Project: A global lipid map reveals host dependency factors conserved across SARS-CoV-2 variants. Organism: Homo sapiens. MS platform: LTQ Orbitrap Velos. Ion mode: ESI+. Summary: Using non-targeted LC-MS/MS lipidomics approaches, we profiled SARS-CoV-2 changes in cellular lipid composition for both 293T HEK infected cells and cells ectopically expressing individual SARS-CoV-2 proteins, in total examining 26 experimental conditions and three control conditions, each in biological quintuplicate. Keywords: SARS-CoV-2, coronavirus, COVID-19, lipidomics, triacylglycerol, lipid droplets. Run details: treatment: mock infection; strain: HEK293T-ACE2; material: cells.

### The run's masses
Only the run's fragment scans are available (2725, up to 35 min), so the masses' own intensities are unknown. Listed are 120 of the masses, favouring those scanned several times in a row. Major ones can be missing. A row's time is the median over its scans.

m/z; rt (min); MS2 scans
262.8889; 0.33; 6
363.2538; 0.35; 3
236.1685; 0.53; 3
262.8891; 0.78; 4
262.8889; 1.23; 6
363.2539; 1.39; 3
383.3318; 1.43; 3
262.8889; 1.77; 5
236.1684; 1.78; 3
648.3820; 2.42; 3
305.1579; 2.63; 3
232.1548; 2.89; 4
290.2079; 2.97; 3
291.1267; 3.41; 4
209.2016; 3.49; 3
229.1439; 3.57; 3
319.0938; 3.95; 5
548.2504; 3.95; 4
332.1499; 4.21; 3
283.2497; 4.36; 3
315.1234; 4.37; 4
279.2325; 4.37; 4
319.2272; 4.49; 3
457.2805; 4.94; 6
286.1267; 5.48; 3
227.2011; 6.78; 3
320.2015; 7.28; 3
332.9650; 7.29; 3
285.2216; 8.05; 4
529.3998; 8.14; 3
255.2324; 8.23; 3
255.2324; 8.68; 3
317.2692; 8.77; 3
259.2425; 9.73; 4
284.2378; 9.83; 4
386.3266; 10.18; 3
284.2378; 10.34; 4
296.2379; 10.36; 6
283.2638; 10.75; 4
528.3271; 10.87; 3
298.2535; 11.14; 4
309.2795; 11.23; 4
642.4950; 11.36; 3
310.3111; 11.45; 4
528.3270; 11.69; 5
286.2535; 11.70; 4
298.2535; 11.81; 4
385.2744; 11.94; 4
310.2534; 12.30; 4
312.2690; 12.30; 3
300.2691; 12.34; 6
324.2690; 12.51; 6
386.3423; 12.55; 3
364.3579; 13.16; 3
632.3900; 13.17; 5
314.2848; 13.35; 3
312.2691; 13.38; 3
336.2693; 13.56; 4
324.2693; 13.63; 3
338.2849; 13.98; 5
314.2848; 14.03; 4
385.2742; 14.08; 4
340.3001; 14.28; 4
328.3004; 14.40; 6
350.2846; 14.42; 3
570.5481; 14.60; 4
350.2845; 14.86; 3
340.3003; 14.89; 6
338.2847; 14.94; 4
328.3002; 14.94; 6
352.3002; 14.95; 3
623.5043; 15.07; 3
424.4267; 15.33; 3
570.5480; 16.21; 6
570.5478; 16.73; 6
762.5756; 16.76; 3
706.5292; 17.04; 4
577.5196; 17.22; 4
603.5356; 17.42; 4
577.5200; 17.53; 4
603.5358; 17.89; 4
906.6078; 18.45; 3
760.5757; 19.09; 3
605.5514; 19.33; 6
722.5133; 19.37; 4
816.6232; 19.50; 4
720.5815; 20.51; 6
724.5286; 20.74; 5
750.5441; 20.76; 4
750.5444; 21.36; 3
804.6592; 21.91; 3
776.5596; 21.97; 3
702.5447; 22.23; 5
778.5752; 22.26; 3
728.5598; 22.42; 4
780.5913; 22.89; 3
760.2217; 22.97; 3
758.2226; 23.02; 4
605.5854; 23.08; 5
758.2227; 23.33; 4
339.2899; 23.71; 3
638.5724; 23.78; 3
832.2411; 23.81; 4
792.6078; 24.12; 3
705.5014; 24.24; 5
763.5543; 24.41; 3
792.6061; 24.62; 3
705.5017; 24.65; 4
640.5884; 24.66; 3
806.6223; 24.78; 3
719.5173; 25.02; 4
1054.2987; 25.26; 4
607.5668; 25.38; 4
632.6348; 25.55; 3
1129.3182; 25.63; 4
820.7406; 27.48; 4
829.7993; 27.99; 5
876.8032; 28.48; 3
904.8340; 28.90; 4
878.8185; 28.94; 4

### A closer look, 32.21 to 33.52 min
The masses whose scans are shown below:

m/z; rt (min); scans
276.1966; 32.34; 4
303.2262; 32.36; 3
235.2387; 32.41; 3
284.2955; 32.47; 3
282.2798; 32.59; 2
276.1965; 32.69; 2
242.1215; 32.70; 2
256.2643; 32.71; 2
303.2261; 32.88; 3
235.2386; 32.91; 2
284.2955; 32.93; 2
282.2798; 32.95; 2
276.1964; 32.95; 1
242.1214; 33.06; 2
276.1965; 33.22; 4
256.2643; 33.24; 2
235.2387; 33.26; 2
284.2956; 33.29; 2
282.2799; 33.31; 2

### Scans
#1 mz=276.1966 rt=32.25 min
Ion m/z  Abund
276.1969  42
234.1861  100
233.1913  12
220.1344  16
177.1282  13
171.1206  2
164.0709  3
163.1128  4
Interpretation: Ion formula C17H26NO2+; adduct and structure open. Confidence 0.99.
Fragment ions: 163.1128 C11H15O+ (loss of C6H11NO); 177.1282 C12H17O+ (loss of C5H9NO); 220.1344 C13H18NO2+ (loss of C4H8); 233.1913 C16H25O+ (loss of HNCO); 234.1861 C15H24NO+ (loss of C2H2O); 276.1969 C17H26NO2+ precursor

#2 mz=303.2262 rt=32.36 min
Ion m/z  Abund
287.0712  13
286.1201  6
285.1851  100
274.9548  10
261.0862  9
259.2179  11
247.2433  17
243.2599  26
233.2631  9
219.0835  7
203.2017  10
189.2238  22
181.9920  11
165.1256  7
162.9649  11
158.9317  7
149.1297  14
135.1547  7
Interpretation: Tentative composition C13H32N2NaO4+. Another ion of the same compound would help confirm this. Much of the strong signal is not assigned to this ion.

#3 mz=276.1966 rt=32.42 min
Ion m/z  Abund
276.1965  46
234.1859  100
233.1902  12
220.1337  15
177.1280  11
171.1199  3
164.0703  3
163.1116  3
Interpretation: Ion formula C17H26NO2+; adduct and structure open. Confidence 0.99.
Fragment ions: 177.1280 C12H17O+ (loss of C5H9NO); 220.1337 C13H18NO2+ (loss of C4H8); 233.1902 C16H25O+ (loss of HNCO); 234.1859 C15H24NO+ (loss of C2H2O); 276.1965 C17H26NO2+ precursor

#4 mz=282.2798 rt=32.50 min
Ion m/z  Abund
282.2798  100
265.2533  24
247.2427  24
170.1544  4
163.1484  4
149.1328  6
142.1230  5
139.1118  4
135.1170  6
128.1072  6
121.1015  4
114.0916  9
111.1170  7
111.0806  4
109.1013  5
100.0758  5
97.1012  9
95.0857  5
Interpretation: [M+H]+ of FA 18:1 amide, C18H35NO; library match, given at the level the spectrum supports.
Fragment ions: 95.0857 C7H11+ (loss of C11H25NO); 97.1012 C7H13+ (loss of C11H23NO); 100.0758 C5H10NO+ (loss of C13H26); 109.1013 C8H13+ (loss of C10H23NO); 111.0806 C7H11O+ (loss of C11H25N); 111.1170 C8H15+ (loss of C10H21NO); 114.0916 C6H12NO+ (loss of C12H24); 121.1015 C9H13+; 128.1072 C7H14NO+ (loss of C11H22); 135.1170 C10H15+; 139.1118 C9H15O+ (loss of C9H21N); 142.1230 C8H16NO+ (loss of C10H20); 149.1328 C11H17+; 170.1544 C10H20NO+ (loss of C8H16); 247.2427 C18H31+ (loss of H2O + NH3); 265.2533 C18H33O+ (loss of NH3); 282.2798 C18H36NO+ precursor

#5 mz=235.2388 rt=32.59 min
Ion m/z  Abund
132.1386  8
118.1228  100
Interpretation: Tentative composition C12H31N2O2+. This scan alone may not settle the call. Confidence 0.74.
Fragment ions: 118.1228 C6H16NO+ (loss of C6H15NO); 132.1386 C7H18NO+ (loss of C5H13NO)

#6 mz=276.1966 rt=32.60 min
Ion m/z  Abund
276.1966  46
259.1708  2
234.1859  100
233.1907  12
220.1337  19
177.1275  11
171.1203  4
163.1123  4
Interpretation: Ion formula C17H26NO2+; adduct and structure open. Confidence 0.99.
Fragment ions: 163.1123 C11H15O+ (loss of C6H11NO); 177.1275 C12H17O+ (loss of C5H9NO); 220.1337 C13H18NO2+ (loss of C4H8); 233.1907 C16H25O+ (loss of HNCO); 234.1859 C15H24NO+ (loss of C2H2O); 276.1966 C17H26NO2+ precursor

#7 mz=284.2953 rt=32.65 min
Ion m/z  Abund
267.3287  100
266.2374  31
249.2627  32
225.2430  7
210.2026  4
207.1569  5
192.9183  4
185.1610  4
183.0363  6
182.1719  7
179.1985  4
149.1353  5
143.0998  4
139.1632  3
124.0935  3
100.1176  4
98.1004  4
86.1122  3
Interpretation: Tentative composition C18H38NO+. Much of the strong signal is not assigned to this ion.

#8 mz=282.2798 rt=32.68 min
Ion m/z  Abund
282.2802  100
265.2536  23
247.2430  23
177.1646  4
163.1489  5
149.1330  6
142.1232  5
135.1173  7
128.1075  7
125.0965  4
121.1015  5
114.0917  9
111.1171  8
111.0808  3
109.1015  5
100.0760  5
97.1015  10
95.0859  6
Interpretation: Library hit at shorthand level: FA 18:1 amide | C18H35NO | [M+H]+.
Fragment ions: 95.0859 C7H11+ (loss of C11H25NO); 97.1015 C7H13+ (loss of C11H23NO); 100.0760 C5H10NO+ (loss of C13H26); 109.1015 C8H13+ (loss of C10H23NO); 111.0808 C7H11O+ (loss of C11H25N); 111.1171 C8H15+ (loss of C10H21NO); 114.0917 C6H12NO+ (loss of C12H24); 121.1015 C9H13+; 125.0965 C8H13O+ (loss of C10H23N); 128.1075 C7H14NO+ (loss of C11H22); 135.1173 C10H15+; 142.1232 C8H16NO+ (loss of C10H20); 149.1330 C11H17+; 247.2430 C18H31+ (loss of H2O + NH3); 265.2536 C18H33O+ (loss of NH3); 282.2802 C18H36NO+ precursor

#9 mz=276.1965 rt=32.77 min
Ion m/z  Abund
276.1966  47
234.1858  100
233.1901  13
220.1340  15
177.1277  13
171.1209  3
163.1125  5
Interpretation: Ion formula C17H26NO2+; adduct and structure open. Confidence 0.99.
Fragment ions: 163.1125 C11H15O+ (loss of C6H11NO); 177.1277 C12H17O+ (loss of C5H9NO); 220.1340 C13H18NO2+ (loss of C4H8); 233.1901 C16H25O+ (loss of HNCO); 234.1858 C15H24NO+ (loss of C2H2O); 276.1966 C17H26NO2+ precursor

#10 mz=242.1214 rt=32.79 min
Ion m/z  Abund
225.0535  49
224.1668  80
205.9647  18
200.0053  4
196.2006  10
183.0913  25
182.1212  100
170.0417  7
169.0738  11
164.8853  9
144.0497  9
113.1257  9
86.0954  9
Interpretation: Tentative composition C12H20NO2S+. This scan alone may not settle the call. Much of the strong signal is not assigned to this ion.

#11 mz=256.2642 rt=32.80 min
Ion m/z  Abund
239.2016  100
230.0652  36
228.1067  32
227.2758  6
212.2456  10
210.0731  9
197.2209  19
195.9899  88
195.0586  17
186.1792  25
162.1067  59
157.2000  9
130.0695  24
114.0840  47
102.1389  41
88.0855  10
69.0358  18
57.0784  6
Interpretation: Tentative composition C16H34NO+. This scan alone may not settle the call. Much of the strong signal is not assigned to this ion.

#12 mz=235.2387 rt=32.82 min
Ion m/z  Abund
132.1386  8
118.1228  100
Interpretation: Tentative composition C12H31N2O2+. Confidence 0.81.
Fragment ions: 118.1228 C6H16NO+ (loss of C6H15NO); 132.1386 C7H18NO+ (loss of C5H13NO)

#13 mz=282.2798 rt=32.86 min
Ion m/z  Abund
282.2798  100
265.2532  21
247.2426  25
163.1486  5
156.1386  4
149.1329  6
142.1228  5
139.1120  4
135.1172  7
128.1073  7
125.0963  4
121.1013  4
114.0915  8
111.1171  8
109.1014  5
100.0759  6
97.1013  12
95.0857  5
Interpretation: FA 18:1 amide, C18H35NO, [M+H]+ (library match).
Fragment ions: 95.0857 C7H11+ (loss of C11H25NO); 97.1013 C7H13+ (loss of C11H23NO); 100.0759 C5H10NO+ (loss of C13H26); 109.1014 C8H13+ (loss of C10H23NO); 111.1171 C8H15+ (loss of C10H21NO); 114.0915 C6H12NO+ (loss of C12H24); 121.1013 C9H13+; 125.0963 C8H13O+ (loss of C10H23N); 128.1073 C7H14NO+ (loss of C11H22); 135.1172 C10H15+; 139.1120 C9H15O+ (loss of C9H21N); 142.1228 C8H16NO+ (loss of C10H20); 149.1329 C11H17+; 156.1386 C9H18NO+ (loss of C9H18); 247.2426 C18H31+ (loss of H2O + NH3); 265.2532 C18H33O+ (loss of NH3); 282.2798 C18H36NO+ precursor

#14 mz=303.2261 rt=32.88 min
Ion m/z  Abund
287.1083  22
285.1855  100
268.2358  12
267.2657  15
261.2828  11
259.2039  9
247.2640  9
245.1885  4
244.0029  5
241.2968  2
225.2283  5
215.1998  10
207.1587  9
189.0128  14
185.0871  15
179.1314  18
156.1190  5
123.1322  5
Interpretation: Tentative composition C13H32N2NaO4+. Another ion of the same compound would help confirm this. Much of the strong signal is not assigned to this ion.

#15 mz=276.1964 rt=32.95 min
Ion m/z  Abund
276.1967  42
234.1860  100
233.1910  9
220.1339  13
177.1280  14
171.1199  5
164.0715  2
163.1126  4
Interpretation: Ion formula C17H26NO2+; adduct and structure open. Confidence 0.99.
Fragment ions: 177.1280 C12H17O+ (loss of C5H9NO); 220.1339 C13H18NO2+ (loss of C4H8); 233.1910 C16H25O+ (loss of HNCO); 234.1860 C15H24NO+ (loss of C2H2O); 276.1967 C17H26NO2+ precursor

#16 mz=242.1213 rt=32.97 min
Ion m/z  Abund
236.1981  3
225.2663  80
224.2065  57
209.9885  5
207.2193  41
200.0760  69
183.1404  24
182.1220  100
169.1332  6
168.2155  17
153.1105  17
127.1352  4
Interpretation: Tentative composition C12H20NO2S+. This scan alone may not settle the call. Much of the strong signal is not assigned to this ion.

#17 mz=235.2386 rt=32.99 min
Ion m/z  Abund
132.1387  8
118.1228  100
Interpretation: Tentative composition C12H31N2O2+. Confidence 0.63.
Fragment ions: 118.1228 C6H16NO+ (loss of C6H15NO); 132.1387 C7H18NO+ (loss of C5H13NO)

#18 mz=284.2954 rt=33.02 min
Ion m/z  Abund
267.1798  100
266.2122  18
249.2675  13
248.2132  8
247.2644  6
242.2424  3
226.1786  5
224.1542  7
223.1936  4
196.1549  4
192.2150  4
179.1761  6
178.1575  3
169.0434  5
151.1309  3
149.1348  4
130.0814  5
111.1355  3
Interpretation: Tentative composition C18H38NO+. Much of the strong signal is not assigned to this ion.

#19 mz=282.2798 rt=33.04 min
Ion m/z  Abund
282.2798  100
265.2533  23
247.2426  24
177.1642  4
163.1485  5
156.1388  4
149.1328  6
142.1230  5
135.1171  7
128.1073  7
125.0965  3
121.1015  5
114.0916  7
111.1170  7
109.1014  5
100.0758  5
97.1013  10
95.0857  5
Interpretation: A weak lead: FA 18:1 amide, C18H35NO, [M+H]+. Confidence 0.61.
Fragment ions: 95.0857 C7H11+ (loss of C11H25NO); 97.1013 C7H13+ (loss of C11H23NO); 100.0758 C5H10NO+ (loss of C13H26); 109.1014 C8H13+ (loss of C10H23NO); 111.1170 C8H15+ (loss of C10H21NO); 114.0916 C6H12NO+ (loss of C12H24); 121.1015 C9H13+; 125.0965 C8H13O+ (loss of C10H23N); 128.1073 C7H14NO+ (loss of C11H22); 135.1171 C10H15+; 142.1230 C8H16NO+ (loss of C10H20); 149.1328 C11H17+; 156.1388 C9H18NO+ (loss of C9H18); 247.2426 C18H31+ (loss of H2O + NH3); 265.2533 C18H33O+ (loss of NH3); 282.2798 C18H36NO+ precursor

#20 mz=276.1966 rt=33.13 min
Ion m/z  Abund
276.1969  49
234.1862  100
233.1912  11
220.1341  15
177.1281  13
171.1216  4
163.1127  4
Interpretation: Ion formula C17H26NO2+; adduct and structure open. Confidence 0.99.
Fragment ions: 163.1127 C11H15O+ (loss of C6H11NO); 177.1281 C12H17O+ (loss of C5H9NO); 220.1341 C13H18NO2+ (loss of C4H8); 233.1912 C16H25O+ (loss of HNCO); 234.1862 C15H24NO+ (loss of C2H2O); 276.1969 C17H26NO2+ precursor

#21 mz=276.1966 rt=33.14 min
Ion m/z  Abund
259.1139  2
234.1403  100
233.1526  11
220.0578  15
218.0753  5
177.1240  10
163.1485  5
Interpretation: Ion formula C17H26NO2+; adduct and structure open. This scan alone may not settle the call. Much of the strong signal is not assigned to this ion.

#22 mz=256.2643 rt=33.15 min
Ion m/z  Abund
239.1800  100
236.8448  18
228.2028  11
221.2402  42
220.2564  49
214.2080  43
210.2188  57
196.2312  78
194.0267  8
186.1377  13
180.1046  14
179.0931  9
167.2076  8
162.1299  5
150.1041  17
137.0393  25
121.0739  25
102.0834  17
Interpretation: Tentative composition C16H34NO+. This scan alone may not settle the call. Much of the strong signal is not assigned to this ion.

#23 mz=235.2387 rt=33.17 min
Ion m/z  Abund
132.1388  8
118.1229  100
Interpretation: Tentative composition C12H31N2O2+. This scan alone may not settle the call. Confidence 0.83.
Fragment ions: 118.1229 C6H16NO+ (loss of C6H15NO); 132.1388 C7H18NO+ (loss of C5H13NO)

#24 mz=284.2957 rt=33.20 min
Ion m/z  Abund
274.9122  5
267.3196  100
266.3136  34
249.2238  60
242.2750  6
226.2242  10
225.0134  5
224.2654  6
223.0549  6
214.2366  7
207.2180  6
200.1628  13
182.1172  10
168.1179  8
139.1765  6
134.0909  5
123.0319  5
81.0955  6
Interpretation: Tentative composition C18H38NO+. Much of the strong signal is not assigned to this ion.

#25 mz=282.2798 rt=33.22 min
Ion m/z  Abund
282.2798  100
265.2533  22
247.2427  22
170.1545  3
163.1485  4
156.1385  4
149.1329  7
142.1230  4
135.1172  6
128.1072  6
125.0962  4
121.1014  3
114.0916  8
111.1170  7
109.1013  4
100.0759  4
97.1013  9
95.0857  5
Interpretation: A weak lead: FA 18:1 amide, C18H35NO, [M+H]+. Confidence 0.61.
Fragment ions: 95.0857 C7H11+ (loss of C11H25NO); 97.1013 C7H13+ (loss of C11H23NO); 100.0759 C5H10NO+ (loss of C13H26); 109.1013 C8H13+ (loss of C10H23NO); 111.1170 C8H15+ (loss of C10H21NO); 114.0916 C6H12NO+ (loss of C12H24); 121.1014 C9H13+; 125.0962 C8H13O+ (loss of C10H23N); 128.1072 C7H14NO+ (loss of C11H22); 135.1172 C10H15+; 142.1230 C8H16NO+ (loss of C10H20); 149.1329 C11H17+; 156.1385 C9H18NO+ (loss of C9H18); 170.1545 C10H20NO+ (loss of C8H16); 247.2427 C18H31+ (loss of H2O + NH3); 265.2533 C18H33O+ (loss of NH3); 282.2798 C18H36NO+ precursor

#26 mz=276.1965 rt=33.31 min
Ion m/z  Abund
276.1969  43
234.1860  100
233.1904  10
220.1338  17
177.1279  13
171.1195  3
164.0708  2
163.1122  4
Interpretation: Ion formula C17H26NO2+; adduct and structure open. Confidence 0.99.
Fragment ions: 163.1122 C11H15O+ (loss of C6H11NO); 177.1279 C12H17O+ (loss of C5H9NO); 220.1338 C13H18NO2+ (loss of C4H8); 233.1904 C16H25O+ (loss of HNCO); 234.1860 C15H24NO+ (loss of C2H2O); 276.1969 C17H26NO2+ precursor

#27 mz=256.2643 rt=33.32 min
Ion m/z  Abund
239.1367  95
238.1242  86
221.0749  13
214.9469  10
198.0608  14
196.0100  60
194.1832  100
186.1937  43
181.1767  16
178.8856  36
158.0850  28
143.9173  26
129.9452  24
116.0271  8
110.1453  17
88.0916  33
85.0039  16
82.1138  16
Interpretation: Tentative composition C16H34NO+. This scan alone may not settle the call. Much of the strong signal is not assigned to this ion.

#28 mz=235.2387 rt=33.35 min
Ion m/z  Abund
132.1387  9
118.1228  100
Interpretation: Tentative composition C12H31N2O2+. Confidence 0.81.
Fragment ions: 118.1228 C6H16NO+ (loss of C6H15NO); 132.1387 C7H18NO+ (loss of C5H13NO)

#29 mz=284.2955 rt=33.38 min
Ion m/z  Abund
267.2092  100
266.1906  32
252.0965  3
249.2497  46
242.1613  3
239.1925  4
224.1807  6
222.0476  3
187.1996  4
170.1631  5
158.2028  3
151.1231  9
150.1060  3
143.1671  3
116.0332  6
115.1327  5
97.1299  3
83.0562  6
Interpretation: Tentative composition C18H38NO+. Much of the strong signal is not assigned to this ion.

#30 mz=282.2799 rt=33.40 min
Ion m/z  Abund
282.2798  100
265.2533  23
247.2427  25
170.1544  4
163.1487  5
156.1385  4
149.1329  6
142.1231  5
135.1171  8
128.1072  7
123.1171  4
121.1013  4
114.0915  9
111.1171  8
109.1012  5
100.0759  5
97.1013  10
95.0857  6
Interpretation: C18H35NO, seen as [M+H]+: FA 18:1 amide. The chain is known only by its carbons and double bonds.
Fragment ions: 95.0857 C7H11+ (loss of C11H25NO); 97.1013 C7H13+ (loss of C11H23NO); 100.0759 C5H10NO+ (loss of C13H26); 109.1012 C8H13+ (loss of C10H23NO); 111.1171 C8H15+ (loss of C10H21NO); 114.0915 C6H12NO+ (loss of C12H24); 121.1013 C9H13+; 123.1171 C9H15+ (loss of C9H21NO); 128.1072 C7H14NO+ (loss of C11H22); 135.1171 C10H15+; 142.1231 C8H16NO+ (loss of C10H20); 149.1329 C11H17+; 156.1385 C9H18NO+ (loss of C9H18); 170.1544 C10H20NO+ (loss of C8H16); 247.2427 C18H31+ (loss of H2O + NH3); 265.2533 C18H33O+ (loss of NH3); 282.2798 C18H36NO+ precursor

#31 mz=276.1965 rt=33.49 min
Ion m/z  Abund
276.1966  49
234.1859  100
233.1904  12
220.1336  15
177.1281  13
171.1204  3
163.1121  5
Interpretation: Ion formula C17H26NO2+; adduct and structure open. Confidence 0.99.
Fragment ions: 163.1121 C11H15O+ (loss of C6H11NO); 177.1281 C12H17O+ (loss of C5H9NO); 220.1336 C13H18NO2+ (loss of C4H8); 233.1904 C16H25O+ (loss of HNCO); 234.1859 C15H24NO+ (loss of C2H2O); 276.1966 C17H26NO2+ precursor

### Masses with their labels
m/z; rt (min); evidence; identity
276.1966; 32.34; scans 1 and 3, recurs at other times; C17H26NO2+ (perhaps background, or a peak's tail)
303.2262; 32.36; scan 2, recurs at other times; tentatively C13H32N2NaO4+ (the spectrum may be mixed) (perhaps background, or a peak's tail)
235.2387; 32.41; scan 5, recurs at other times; tentatively C12H31N2O2+ (perhaps background, or a peak's tail)
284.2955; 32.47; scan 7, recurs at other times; tentatively C18H38NO+ (the spectrum may be mixed) (perhaps background, or a peak's tail)
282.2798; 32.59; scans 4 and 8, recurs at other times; putatively FA 18:1 amide, C18H35NO [M+H]+, usually a lab contaminant (perhaps background, or a peak's tail)
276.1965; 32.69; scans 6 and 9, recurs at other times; C17H26NO2+ (perhaps background, or a peak's tail)
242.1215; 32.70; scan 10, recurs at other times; tentatively C12H20NO2S+ (the spectrum may be mixed) (perhaps background, or a peak's tail)
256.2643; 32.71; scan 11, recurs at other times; tentatively C16H34NO+ (the spectrum may be mixed) (perhaps background, or a peak's tail)
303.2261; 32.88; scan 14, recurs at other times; tentatively C13H32N2NaO4+ (the spectrum may be mixed) (perhaps background, or a peak's tail)
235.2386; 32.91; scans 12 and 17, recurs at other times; tentatively C12H31N2O2+ (perhaps background, or a peak's tail)
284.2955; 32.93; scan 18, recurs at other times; tentatively C18H38NO+ (the spectrum may be mixed) (perhaps background, or a peak's tail)
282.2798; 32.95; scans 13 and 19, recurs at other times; putatively FA 18:1 amide, C18H35NO [M+H]+, usually a lab contaminant (perhaps background, or a peak's tail)
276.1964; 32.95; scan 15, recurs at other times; C17H26NO2+ (perhaps background, or a peak's tail)
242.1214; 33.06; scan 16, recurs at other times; tentatively C12H20NO2S+ (the spectrum may be mixed) (perhaps background, or a peak's tail)
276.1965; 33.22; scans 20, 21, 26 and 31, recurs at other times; C17H26NO2+ (perhaps background, or a peak's tail)
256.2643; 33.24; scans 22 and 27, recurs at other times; tentatively C16H34NO+ (the spectrum may be mixed) (perhaps background, or a peak's tail)
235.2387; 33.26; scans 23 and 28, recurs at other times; tentatively C12H31N2O2+ (perhaps background, or a peak's tail)
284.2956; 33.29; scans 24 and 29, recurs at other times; tentatively C18H38NO+ (the spectrum may be mixed) (perhaps background, or a peak's tail)
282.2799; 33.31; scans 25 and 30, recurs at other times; putatively FA 18:1 amide, C18H35NO [M+H]+, usually a lab contaminant (perhaps background, or a peak's tail)